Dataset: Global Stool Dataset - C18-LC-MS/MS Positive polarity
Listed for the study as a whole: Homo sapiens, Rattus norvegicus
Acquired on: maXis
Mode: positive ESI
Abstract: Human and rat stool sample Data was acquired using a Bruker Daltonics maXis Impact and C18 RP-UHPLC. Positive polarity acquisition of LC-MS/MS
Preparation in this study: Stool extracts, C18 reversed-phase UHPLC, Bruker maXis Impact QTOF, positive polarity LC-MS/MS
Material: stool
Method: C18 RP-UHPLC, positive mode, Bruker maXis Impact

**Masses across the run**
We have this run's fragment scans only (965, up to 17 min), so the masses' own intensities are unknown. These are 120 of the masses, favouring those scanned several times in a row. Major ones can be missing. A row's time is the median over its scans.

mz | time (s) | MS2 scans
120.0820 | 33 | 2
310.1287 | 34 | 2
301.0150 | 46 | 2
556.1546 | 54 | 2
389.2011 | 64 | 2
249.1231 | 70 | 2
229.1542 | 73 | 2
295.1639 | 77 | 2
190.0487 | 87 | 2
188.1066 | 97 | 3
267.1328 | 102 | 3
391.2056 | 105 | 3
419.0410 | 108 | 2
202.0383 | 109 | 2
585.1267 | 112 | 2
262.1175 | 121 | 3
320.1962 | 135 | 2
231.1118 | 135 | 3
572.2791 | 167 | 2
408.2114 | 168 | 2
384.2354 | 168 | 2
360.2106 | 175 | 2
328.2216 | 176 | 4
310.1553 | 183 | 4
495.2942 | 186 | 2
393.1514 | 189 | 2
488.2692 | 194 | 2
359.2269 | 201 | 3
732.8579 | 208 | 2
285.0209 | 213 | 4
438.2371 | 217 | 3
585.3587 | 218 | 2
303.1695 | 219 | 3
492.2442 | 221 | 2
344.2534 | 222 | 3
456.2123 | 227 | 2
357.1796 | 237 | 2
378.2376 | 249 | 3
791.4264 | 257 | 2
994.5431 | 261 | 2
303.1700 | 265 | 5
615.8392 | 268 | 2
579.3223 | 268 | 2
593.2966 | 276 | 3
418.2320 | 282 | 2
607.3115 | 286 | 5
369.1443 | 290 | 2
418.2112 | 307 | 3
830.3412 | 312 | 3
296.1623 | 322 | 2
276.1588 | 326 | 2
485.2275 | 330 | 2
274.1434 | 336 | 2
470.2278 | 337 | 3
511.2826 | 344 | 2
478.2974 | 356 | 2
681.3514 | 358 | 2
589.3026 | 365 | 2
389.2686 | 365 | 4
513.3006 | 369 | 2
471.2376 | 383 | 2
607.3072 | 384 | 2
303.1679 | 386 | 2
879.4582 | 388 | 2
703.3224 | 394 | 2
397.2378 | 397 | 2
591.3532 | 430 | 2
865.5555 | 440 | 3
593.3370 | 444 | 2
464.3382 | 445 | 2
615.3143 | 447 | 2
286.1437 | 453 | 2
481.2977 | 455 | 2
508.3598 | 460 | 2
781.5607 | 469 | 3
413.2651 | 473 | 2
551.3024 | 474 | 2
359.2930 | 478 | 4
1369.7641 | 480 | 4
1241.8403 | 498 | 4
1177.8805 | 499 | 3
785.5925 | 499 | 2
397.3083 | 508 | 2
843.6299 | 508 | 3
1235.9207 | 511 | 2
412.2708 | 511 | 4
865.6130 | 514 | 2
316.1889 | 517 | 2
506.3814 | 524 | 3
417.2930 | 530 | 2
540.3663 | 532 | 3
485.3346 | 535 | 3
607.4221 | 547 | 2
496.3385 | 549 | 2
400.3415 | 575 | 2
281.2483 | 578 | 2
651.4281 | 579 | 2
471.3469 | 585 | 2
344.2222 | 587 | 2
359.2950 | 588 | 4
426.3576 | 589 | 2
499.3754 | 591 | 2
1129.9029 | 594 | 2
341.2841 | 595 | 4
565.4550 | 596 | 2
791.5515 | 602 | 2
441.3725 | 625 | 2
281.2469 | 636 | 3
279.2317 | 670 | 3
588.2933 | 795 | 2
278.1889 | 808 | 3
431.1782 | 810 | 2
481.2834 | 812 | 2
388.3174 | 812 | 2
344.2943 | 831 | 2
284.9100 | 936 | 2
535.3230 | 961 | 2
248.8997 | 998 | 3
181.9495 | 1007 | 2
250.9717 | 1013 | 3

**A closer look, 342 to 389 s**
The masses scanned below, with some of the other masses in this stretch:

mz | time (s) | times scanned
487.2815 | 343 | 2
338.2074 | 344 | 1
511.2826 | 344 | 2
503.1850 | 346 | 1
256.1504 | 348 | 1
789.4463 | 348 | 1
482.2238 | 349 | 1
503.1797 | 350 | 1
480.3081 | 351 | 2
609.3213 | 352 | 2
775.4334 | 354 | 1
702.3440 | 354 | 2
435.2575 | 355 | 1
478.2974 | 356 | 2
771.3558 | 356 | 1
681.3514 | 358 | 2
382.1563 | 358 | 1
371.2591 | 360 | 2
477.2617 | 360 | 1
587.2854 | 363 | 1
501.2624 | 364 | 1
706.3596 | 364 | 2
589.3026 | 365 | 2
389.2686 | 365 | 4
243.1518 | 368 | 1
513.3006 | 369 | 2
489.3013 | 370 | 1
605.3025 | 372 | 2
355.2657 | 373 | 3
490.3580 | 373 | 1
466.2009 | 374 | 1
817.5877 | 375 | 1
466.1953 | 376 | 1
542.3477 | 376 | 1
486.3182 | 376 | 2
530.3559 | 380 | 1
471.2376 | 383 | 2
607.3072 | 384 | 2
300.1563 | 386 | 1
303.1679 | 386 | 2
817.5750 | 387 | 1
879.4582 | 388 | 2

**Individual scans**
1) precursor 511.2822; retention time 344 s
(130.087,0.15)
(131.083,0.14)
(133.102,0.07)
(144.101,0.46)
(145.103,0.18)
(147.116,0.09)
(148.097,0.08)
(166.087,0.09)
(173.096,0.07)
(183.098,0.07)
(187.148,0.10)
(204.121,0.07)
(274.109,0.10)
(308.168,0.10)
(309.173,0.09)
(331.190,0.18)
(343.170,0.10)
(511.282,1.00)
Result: C26H43N2O6S+; most likely C26H42N2O6S as [M+H]+. No structure assigned. This scan alone may not settle the call.
Possible structures for C26H42N2O6S [M+H]+ (probability): Leukotriene d4 methyl ester, CCCCCC=CCC=CC=CC=CC(SCC(N)C(=O)NCC(=O)O)C(O)CCCC(=O)OC: 0.25 | none of these: 0.75
Peaks: 130.087 = C6H12NO2+ | 131.083 = C10H11+ | 144.101 = C7H14NO2+ | 147.116 = C11H15+ | 148.097 = C6H14NO3+ | 166.087 = C9H12NO2+ | 173.096 = C12H13O+ | 183.098 = C5H15N2O5+ | 187.148 = C14H19+ | 204.121 = C9H18NO4+ | 308.168 = C17H26NO2S+ | 309.173 = C14H29O5S+ | 343.170 = C16H27N2O4S+ loss of C10H16O2 | 511.282 = C26H43N2O6S+ (precursor)

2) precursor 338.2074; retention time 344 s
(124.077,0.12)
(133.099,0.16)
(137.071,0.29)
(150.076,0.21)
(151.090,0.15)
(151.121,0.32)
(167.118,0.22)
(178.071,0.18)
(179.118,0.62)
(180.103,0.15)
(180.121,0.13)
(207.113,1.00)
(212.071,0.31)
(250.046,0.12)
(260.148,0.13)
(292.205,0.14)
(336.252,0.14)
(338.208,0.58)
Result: Best ion formula, uncertain: C17H28N3O4+.
Peaks: 137.071 = C7H9N2O+ | 150.076 = C5H12NO4+ loss of C12H16N2 | 151.121 = C9H15N2+ loss of C8H13NO4 | 167.118 = C9H15N2O+ loss of C8H13NO3 | 179.118 = C10H15N2O+ loss of C7H13NO3 | 207.113 = C11H15N2O2+ loss of C6H13NO2 | 338.208 = C17H28N3O4+ (precursor)

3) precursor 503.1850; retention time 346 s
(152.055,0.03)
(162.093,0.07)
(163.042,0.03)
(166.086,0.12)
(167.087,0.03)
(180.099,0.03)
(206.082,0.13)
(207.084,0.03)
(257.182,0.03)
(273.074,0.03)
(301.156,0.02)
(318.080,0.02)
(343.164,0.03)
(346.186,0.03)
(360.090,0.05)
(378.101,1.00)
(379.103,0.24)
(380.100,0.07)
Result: Tentative formulas, best first: C25H31N2O7S+ 0.12.

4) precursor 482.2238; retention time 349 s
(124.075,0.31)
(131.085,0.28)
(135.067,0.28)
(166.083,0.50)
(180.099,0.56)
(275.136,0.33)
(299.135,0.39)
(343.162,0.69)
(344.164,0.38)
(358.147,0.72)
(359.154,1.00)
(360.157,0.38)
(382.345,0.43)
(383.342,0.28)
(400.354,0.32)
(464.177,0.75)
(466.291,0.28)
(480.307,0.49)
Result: Best ion formula, uncertain: C26H32N3O6+. This scan alone may not settle the call.
Peaks: 124.075 = C7H10NO+ | 131.085 = C10H11+ | 343.162 = C19H23N2O4+ loss of C7H9NO2 | 344.164 = C23H22NO2+ loss of C3H10N2O4

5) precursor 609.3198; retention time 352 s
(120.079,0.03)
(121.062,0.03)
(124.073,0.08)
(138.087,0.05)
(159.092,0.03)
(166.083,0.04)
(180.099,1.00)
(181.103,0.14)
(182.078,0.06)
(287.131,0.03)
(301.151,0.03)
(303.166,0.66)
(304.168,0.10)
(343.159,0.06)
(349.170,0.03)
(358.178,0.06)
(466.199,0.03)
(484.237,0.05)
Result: C33H45N4O7+; most likely C33H44N4O7 as [M+H]+. No structure assigned. Class: Tetrapyrroles and derivatives.
Peaks: 138.087 = C3H12N3O3+ | 182.078 = C4H12N3O5+ | 343.159 = C14H23N4O6+

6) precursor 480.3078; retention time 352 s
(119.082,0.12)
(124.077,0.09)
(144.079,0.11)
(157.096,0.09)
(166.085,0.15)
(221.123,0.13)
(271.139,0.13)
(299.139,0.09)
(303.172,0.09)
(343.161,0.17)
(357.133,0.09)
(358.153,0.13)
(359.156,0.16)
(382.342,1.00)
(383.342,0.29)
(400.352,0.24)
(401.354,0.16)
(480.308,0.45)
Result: Best ion formula, uncertain: C27H46NO4S+. This scan alone may not settle the call.

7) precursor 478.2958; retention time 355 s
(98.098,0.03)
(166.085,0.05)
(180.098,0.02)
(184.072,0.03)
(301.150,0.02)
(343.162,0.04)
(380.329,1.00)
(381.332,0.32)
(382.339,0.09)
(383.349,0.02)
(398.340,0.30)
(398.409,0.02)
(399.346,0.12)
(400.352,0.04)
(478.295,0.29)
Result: Best ion formula, uncertain: C27H44NO4S+.
Peaks: 166.085 = C9H12NO2+ | 380.329 = C27H42N+ loss of H2O4S | 398.340 = C27H44NO+ loss of SO3 | 478.295 = C27H44NO4S+ (precursor)

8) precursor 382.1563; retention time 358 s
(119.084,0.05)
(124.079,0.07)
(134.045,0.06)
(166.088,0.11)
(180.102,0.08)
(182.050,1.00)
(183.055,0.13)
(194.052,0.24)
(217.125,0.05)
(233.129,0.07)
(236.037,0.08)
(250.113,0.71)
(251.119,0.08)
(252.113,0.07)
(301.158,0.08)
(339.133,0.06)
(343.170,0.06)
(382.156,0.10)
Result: Tentatively CSc1nc(NCC=C(C)C)c2ncn(C3OC(CO)C(O)C3O)c2n1 (C16H23N5O4S, [M+H]+).
Possible structures for C16H23N5O4S [M+H]+ (probability): CSc1nc(NCC=C(C)C)c2ncn(C3OC(CO)C(O)C3O)c2n1: 0.67 | none of these: 0.33
Peaks: 119.084 = C9H11+ | 180.102 = C10H14NO2+ | 217.125 = C11H21O2S+ loss of C5H3N5O2 | 236.037 = C11H10NO3S+ loss of C5H14N4O | 250.113 = C11H16N5S+ loss of C5H8O4 | 382.156 = C16H24N5O4S+ (precursor)

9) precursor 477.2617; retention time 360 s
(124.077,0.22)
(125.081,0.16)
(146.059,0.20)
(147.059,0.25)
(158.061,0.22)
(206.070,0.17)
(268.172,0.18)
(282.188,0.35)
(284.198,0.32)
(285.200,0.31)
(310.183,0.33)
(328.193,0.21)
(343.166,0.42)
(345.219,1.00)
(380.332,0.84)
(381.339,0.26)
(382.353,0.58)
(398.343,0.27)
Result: C25H37N2O7+; most likely C25H36N2O7 as [M+H]+. No structure assigned. This scan alone may not settle the call.
Peaks: 124.077 = C7H10NO+ | 146.059 = C9H8NO+ | 158.061 = C10H8NO+ | 268.172 = C11H26NO6+ | 282.188 = C12H28NO6+ loss of C13H9NO | 284.198 = C19H26NO+ loss of C6H11NO6 | 310.183 = C13H28NO7+ loss of C12H9N | 345.219 = C20H29N2O3+ loss of C5H8O4

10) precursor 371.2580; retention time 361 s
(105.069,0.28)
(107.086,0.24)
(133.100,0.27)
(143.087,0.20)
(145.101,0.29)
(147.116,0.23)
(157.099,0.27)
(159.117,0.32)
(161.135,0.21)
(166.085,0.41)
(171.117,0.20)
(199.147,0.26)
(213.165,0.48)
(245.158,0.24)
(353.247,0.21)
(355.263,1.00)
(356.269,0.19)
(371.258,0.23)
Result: Ion formula C24H35O3+; adduct and structure open.
Peaks: 105.069 = C8H9+ | 107.086 = C8H11+ | 133.100 = C10H13+ | 145.101 = C11H13+ | 147.116 = C11H15+ | 157.099 = C12H13+ | 159.117 = C12H15+ | 171.117 = C13H15+ | 199.147 = C15H19+ loss of C9H16O3 | 213.165 = C16H21+ loss of C8H14O3 | 353.247 = C24H33O2+ loss of H2O | 371.258 = C24H35O3+ (precursor)

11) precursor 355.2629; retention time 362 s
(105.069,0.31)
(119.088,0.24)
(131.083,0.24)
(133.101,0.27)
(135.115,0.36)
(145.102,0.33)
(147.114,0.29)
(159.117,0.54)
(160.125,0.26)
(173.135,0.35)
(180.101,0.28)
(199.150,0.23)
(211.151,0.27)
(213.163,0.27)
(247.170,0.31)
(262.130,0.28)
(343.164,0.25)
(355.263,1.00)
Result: Ion formula C24H35O2+; adduct and structure open. May be an in-source fragment. Much of the strong signal is not assigned to this ion.

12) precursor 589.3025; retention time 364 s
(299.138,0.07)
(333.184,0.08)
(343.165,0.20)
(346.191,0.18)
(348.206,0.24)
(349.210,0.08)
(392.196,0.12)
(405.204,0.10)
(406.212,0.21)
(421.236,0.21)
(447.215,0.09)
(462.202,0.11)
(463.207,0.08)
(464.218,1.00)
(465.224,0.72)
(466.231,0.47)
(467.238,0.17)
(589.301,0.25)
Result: C33H41N4O6+; most likely C33H40N4O6 as [M+H]+. No structure assigned.
Possible structures for C33H40N4O6 [M+H]+ (probability): CC=C1C(=CC2=NC(=Cc3[nH]c(CC4NC(=O)C(CC)=C4C)c(C)c3CCC(=O)O)C(CCC(=O)O)=C2C)NC(=O)C1C (in silico): 0.13 | none of these: 0.87
Peaks: 333.184 = C23H25O2+ | 346.191 = C22H24N3O+ | 348.206 = C22H26N3O+ | 447.215 = C28H31O5+ loss of C5H10N4O | 463.207 = C28H31O6+ loss of C5H10N4 | 465.224 = C28H33O6+ loss of C5H8N4 | 589.301 = C33H41N4O6+ (precursor)

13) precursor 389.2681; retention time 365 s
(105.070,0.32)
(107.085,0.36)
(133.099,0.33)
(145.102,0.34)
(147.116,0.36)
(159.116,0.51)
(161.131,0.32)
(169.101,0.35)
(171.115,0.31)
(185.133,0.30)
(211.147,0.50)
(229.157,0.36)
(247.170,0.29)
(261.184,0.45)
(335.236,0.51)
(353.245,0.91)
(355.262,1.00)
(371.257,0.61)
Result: Ion formula C24H37O4+; adduct and structure open.
Peaks: 105.070 = C8H9+ | 107.085 = C8H11+ | 133.099 = C10H13+ | 145.102 = C11H13+ | 147.116 = C11H15+ | 159.116 = C12H15+ | 161.131 = C12H17+ | 169.101 = C13H13+ | 171.115 = C13H15+ | 185.133 = C14H17+ | 211.147 = C16H19+ loss of C8H18O4 | 229.157 = C16H21O+ loss of C8H16O3 | 247.170 = C16H23O2+ loss of C8H14O2 | 261.184 = C17H25O2+ loss of C7H12O2 | 335.236 = C24H31O+ loss of 3 H2O | 353.245 = C24H33O2+ loss of 2 H2O | 371.257 = C24H35O3+ loss of H2O

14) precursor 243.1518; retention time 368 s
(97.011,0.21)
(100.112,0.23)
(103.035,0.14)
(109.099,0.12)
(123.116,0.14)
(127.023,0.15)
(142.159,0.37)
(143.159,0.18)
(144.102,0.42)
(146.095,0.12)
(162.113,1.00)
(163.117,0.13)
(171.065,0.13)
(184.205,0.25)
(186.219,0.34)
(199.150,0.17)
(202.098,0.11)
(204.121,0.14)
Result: By mass alone: 142.159 C9H20N+, 100.112 C6H14N+.

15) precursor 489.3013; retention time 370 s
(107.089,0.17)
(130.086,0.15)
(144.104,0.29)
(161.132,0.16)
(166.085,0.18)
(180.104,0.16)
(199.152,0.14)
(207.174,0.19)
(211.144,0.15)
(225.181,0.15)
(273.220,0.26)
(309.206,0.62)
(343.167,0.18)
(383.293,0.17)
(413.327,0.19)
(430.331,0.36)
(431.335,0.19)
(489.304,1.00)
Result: Tentatively cholesterol sulfate, CC(C)CCCC(C)C1CCC2C3CC=C4CC(OS(=O)(=O)O)CCC4(C)C3CCC12C (C27H46O4S, [M+Na]+).
Peaks: 161.132 = C12H17+ | 199.152 = C12H23S+ | 207.174 = C14H23O+ | 225.181 = C12H26NaO2+ | 343.167 = C19H28NaO2S+ loss of C8H18O2 | 489.304 = C27H46NaO4S+ (precursor)

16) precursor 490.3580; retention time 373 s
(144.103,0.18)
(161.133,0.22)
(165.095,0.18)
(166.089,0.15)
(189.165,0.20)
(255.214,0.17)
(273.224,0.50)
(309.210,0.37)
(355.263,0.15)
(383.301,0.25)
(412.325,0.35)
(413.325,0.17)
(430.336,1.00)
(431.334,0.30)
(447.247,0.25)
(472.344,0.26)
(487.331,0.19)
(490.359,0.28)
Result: Best ion formula, uncertain: C29H48NO5+. This scan alone may not settle the call.

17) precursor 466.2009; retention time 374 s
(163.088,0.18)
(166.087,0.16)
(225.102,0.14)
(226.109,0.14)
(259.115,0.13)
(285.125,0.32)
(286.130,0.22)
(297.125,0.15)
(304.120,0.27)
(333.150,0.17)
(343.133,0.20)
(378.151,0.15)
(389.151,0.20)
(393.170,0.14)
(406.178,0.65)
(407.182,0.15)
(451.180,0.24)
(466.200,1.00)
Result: Best ion formula, uncertain: C25H28N3O6+. This scan alone may not settle the call.
Possible structures for C25H27N3O6 [M+H]+ (probability): Uroerythrin, C=CC1=C(C)C(=O)N=C1C=c1[nH]c(=Cc2[nH]c(O)c(C)c2CCC(=O)O)c(CCC(=O)O)c1C: 0.15 | C=CC1=C(C)C(C=c2[nH]c(=Cc3[nH]c(O)c(C)c3CCC(=O)O)c(CCC(=O)O)c2C)=NC1=O: 0.05 | C=CC1=C(C)C(=O)NC1=Cc1[nH]c(C=C2NC(=O)C(C)=C2CCC(=O)O)c(CCC(=O)O)c1C: 0.04 | C=CC1=C(C)C(=Cc2[nH]c(C=C3NC(=O)C(C)=C3CCC(=O)O)c(CCC(=O)O)c2C)NC1=O: 0.04 | none of these: 0.72
Peaks: 163.088 = C9H11N2O+ | 166.087 = C9H12NO2+ | 225.102 = C14H13N2O+ | 259.115 = C12H19O6+ | 333.150 = C22H21O3+ loss of C3H7N3O3 | 343.133 = C23H19O3+ loss of C2H9N3O3 | 389.151 = C23H21N2O4+ loss of C2H7NO2 | 393.170 = C24H25O5+ loss of CH3N3O | 406.178 = C23H24N3O4+ loss of C2H4O2 | 466.200 = C25H28N3O6+ (precursor)

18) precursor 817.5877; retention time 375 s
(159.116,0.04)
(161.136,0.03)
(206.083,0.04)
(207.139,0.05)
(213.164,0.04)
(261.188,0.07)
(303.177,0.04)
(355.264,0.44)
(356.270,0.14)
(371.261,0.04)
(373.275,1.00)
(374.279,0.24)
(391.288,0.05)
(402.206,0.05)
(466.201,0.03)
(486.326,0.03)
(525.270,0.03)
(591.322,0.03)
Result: Best ion formula, uncertain: C48H81O10+. This scan alone may not settle the call.
Peaks: 207.139 = C13H19O2+ | 355.264 = C24H35O2+ | 373.275 = C24H37O3+

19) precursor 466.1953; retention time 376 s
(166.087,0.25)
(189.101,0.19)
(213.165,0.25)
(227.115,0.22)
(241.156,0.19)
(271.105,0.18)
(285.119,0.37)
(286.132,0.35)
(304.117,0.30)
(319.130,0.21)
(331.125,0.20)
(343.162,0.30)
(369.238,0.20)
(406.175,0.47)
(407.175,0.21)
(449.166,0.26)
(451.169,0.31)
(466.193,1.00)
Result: Best ion formula, uncertain: C25H28N3O6+. This scan alone may not settle the call.
Possible structures for C25H27N3O6 [M+H]+ (probability): Uroerythrin, C=CC1=C(C)C(=O)N=C1C=c1[nH]c(=Cc2[nH]c(O)c(C)c2CCC(=O)O)c(CCC(=O)O)c1C: 0.17 | C=CC1=C(C)C(C=c2[nH]c(=Cc3[nH]c(O)c(C)c3CCC(=O)O)c(CCC(=O)O)c2C)=NC1=O: 0.06 | C=CC1=C(C)C(=O)NC1=Cc1[nH]c(C=C2NC(=O)C(C)=C2CCC(=O)O)c(CCC(=O)O)c1C: 0.05 | C=CC1=C(C)C(=Cc2[nH]c(C=C3NC(=O)C(C)=C3CCC(=O)O)c(CCC(=O)O)c2C)NC1=O: 0.04 | C=Cc1c(C=c2[nH]c(=CC3=NC(=O)C(C)=C3CCC(=O)O)c(CCC(=O)O)c2C)[nH]c(O)c1C: 0.03 | none of these: 0.65
Peaks: 166.087 = C9H12NO2+ | 189.101 = C11H13N2O+ | 227.115 = C14H15N2O+ | 271.105 = C15H15N2O3+ loss of C10H13NO3 | 286.132 = C19H16N3+ loss of C6H12O6 | 304.117 = C16H18NO5+ loss of C9H10N2O | 343.162 = C19H23N2O4+ loss of C6H5NO2 | 406.175 = C23H24N3O4+ loss of C2H4O2 | 449.166 = C25H25N2O6+ loss of NH3 | 466.193 = C25H28N3O6+ (precursor)

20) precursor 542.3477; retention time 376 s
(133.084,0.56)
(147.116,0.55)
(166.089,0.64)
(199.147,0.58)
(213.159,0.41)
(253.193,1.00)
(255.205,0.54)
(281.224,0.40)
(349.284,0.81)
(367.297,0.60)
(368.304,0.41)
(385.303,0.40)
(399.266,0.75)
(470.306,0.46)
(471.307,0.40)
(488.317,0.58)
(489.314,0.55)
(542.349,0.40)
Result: C29H52NO6S+; most likely C29H51NO6S as [M+H]+. No structure assigned. This scan alone may not settle the call.
Peaks: 147.116 = C11H15+ | 166.089 = C6H16NO2S+ | 199.147 = C15H19+ | 253.193 = C19H25+ | 281.224 = C21H29+ | 349.284 = C26H37+ | 367.297 = C26H39O+ | 399.266 = C26H39OS+ | 470.306 = C29H44NO2S+ | 471.307 = C26H47O5S+ loss of C3H5NO | 488.317 = C29H46NO3S+ loss of 3 H2O | 542.349 = C29H52NO6S+ (precursor)

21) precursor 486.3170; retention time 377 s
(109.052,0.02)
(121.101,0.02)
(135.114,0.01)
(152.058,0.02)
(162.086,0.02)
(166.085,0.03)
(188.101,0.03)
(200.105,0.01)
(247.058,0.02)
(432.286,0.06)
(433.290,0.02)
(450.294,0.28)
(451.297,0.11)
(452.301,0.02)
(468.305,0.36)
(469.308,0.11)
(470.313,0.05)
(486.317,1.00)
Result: Best ion formula, uncertain: C29H44NO5+. This scan alone may not settle the call.
Possible structures for C29H43NO5 [M+H]+ (probability): CC12CCC3C(CCC4(O)CC(O)CCC34C=NC3CCCCC3)C1(O)CCC2C1=CC(=O)OC1: 0.17 | none of these: 0.83
Peaks: 121.101 = C9H13+ | 166.085 = C9H12NO2+ | 200.105 = C13H14NO+ | 247.058 = C13H11O5+ | 432.286 = C29H38NO2+ loss of 3 H2O | 450.294 = C29H40NO3+ loss of 2 H2O | 468.305 = C29H42NO4+ loss of H2O | 486.317 = C29H44NO5+ (precursor)

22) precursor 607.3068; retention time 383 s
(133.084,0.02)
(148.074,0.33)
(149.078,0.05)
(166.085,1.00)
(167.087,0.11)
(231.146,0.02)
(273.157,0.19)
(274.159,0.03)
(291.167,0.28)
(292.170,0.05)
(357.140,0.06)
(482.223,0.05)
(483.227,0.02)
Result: C33H43N4O7+; most likely C33H42N4O7 as [M+H]+. No structure assigned. Class: Tetrapyrroles and derivatives.
Peaks: 148.074 = C9H10NO+ | 166.085 = C9H12NO2+ | 482.223 = C26H32N3O6+ loss of C7H11NO

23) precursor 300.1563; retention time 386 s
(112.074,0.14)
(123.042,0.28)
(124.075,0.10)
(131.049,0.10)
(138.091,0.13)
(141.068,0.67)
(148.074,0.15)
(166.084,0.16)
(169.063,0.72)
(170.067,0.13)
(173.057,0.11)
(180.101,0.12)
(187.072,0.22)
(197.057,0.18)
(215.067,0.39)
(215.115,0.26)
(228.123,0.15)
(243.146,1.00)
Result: Best ion formula, uncertain: C18H22NO3+.
Peaks: 112.074 = C6H10NO+ loss of C12H12O2 | 123.042 = C7H7O2+ loss of C11H15NO | 124.075 = C7H10NO+ loss of C11H12O2 | 131.049 = C9H7O+ loss of C9H15NO2 | 138.091 = C8H12NO+ loss of C10H10O2 | 141.068 = C11H9+ loss of C7H13NO3 | 148.074 = C9H10NO+ loss of C9H12O2 | 166.084 = C9H12NO2+ loss of C9H10O | 169.063 = C12H9O+ loss of C6H13NO2 | 173.057 = C11H9O2+ loss of C7H13NO | 180.101 = C10H14NO2+ loss of C8H8O | 197.057 = C13H9O2+ loss of C5H13NO | 215.067 = C13H11O3+ loss of C5H11N

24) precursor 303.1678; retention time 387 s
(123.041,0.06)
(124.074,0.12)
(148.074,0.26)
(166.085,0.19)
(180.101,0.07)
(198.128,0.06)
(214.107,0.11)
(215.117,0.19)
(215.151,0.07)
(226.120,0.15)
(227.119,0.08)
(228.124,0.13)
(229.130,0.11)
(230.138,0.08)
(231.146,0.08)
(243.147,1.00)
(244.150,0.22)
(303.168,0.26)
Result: [M+H]+ of C17H22N2O3; a weak lead is CCC1=C(C)C(=O)NC1=Cc1[nH]c(C)c(CCC(=O)O)c1C or something close to it.
Possible structures for C17H22N2O3 [M+H]+ (probability): CCC1=C(C)C(=O)NC1=Cc1[nH]c(C)c(CCC(=O)O)c1C: 0.20 | CCC1=C(CC)C(=Cc2[nH]cc(CCC(=O)O)c2C)NC1=O: 0.04 | CCC1=C(C)C(=O)NC1=Cc1cc(C)c(CCCC(=O)O)[nH]1: 0.03 | none of these: 0.73
Peaks: 124.074 = C7H10NO+ loss of C10H13NO2 | 148.074 = C9H10NO+ loss of C8H13NO2 | 166.085 = C9H12NO2+ loss of C8H11NO | 180.101 = C10H14NO2+ loss of C7H9NO | 198.128 = C14H16N+ loss of C3H7NO3 | 215.117 = C13H15N2O+ loss of C4H8O2 | 226.120 = C15H16NO+ loss of C2H7NO2 | 227.119 = C14H15N2O+ loss of C3H8O2 | 229.130 = C14H17N2O+ loss of C3H6O2 | 231.146 = C14H19N2O+ loss of C3H4O2 | 243.147 = C15H19N2O+ loss of C2H4O2 | 303.168 = C17H23N2O3+ (precursor)

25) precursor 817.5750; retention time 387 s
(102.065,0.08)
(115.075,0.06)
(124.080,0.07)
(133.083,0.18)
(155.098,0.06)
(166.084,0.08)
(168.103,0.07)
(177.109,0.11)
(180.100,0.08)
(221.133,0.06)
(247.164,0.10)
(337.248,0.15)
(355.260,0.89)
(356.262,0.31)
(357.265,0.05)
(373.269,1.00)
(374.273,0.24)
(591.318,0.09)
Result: Best ion formula, uncertain: C48H81O10+.
Peaks: 115.075 = C6H11O2+ | 221.133 = C17H17+ | 337.248 = C24H33O+ | 355.260 = C24H35O2+ | 373.269 = C24H37O3+ | 591.318 = C32H47O10+

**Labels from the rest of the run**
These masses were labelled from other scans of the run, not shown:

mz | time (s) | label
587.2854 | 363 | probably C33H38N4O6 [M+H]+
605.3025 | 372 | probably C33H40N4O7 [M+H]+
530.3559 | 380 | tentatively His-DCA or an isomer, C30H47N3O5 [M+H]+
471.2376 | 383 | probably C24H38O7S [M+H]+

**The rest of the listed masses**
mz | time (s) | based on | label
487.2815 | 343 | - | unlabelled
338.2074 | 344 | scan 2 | tentatively C17H28N3O4+
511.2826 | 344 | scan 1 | probably C26H42N2O6S [M+H]+
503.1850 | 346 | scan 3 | unlabelled
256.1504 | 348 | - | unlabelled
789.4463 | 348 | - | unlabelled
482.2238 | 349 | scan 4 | tentatively C26H32N3O6+
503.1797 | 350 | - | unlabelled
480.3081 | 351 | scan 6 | tentatively C27H46NO4S+
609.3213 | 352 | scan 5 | probably C33H44N4O7 [M+H]+
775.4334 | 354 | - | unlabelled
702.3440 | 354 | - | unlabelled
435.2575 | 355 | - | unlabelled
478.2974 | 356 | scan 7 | tentatively C27H44NO4S+
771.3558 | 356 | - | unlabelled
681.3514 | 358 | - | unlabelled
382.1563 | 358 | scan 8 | tentatively CSc1nc(NCC=C(C)C)c2ncn(C3OC(CO)C(O)C3O)c2n1, C16H23N5O4S [M+H]+
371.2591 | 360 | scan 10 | C24H35O3+
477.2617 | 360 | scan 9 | probably C25H36N2O7 [M+H]+
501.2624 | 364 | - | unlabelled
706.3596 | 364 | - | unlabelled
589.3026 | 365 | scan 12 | probably C33H40N4O6 [M+H]+
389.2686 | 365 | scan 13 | C24H37O4+
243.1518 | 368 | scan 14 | unlabelled
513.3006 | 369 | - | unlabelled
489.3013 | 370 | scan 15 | tentatively cholesterol sulfate, C27H46O4S [M+Na]+
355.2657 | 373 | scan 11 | probably C24H35O2+ (the spectrum may be mixed)
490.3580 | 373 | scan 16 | tentatively C29H48NO5+
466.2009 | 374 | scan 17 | tentatively C25H28N3O6+
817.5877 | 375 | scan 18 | tentatively C48H81O10+
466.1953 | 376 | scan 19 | tentatively C25H28N3O6+
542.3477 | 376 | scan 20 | probably C29H51NO6S [M+H]+
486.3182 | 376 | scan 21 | tentatively C29H44NO5+
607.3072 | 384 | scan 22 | probably C33H42N4O7 [M+H]+
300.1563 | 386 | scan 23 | tentatively C18H22NO3+
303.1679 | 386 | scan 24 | tentatively CCC1=C(C)C(=O)NC1=Cc1[nH]c(C)c(CCC(=O)O)c1C or an isomer, C17H22N2O3 [M+H]+
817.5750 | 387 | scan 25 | tentatively C48H81O10+
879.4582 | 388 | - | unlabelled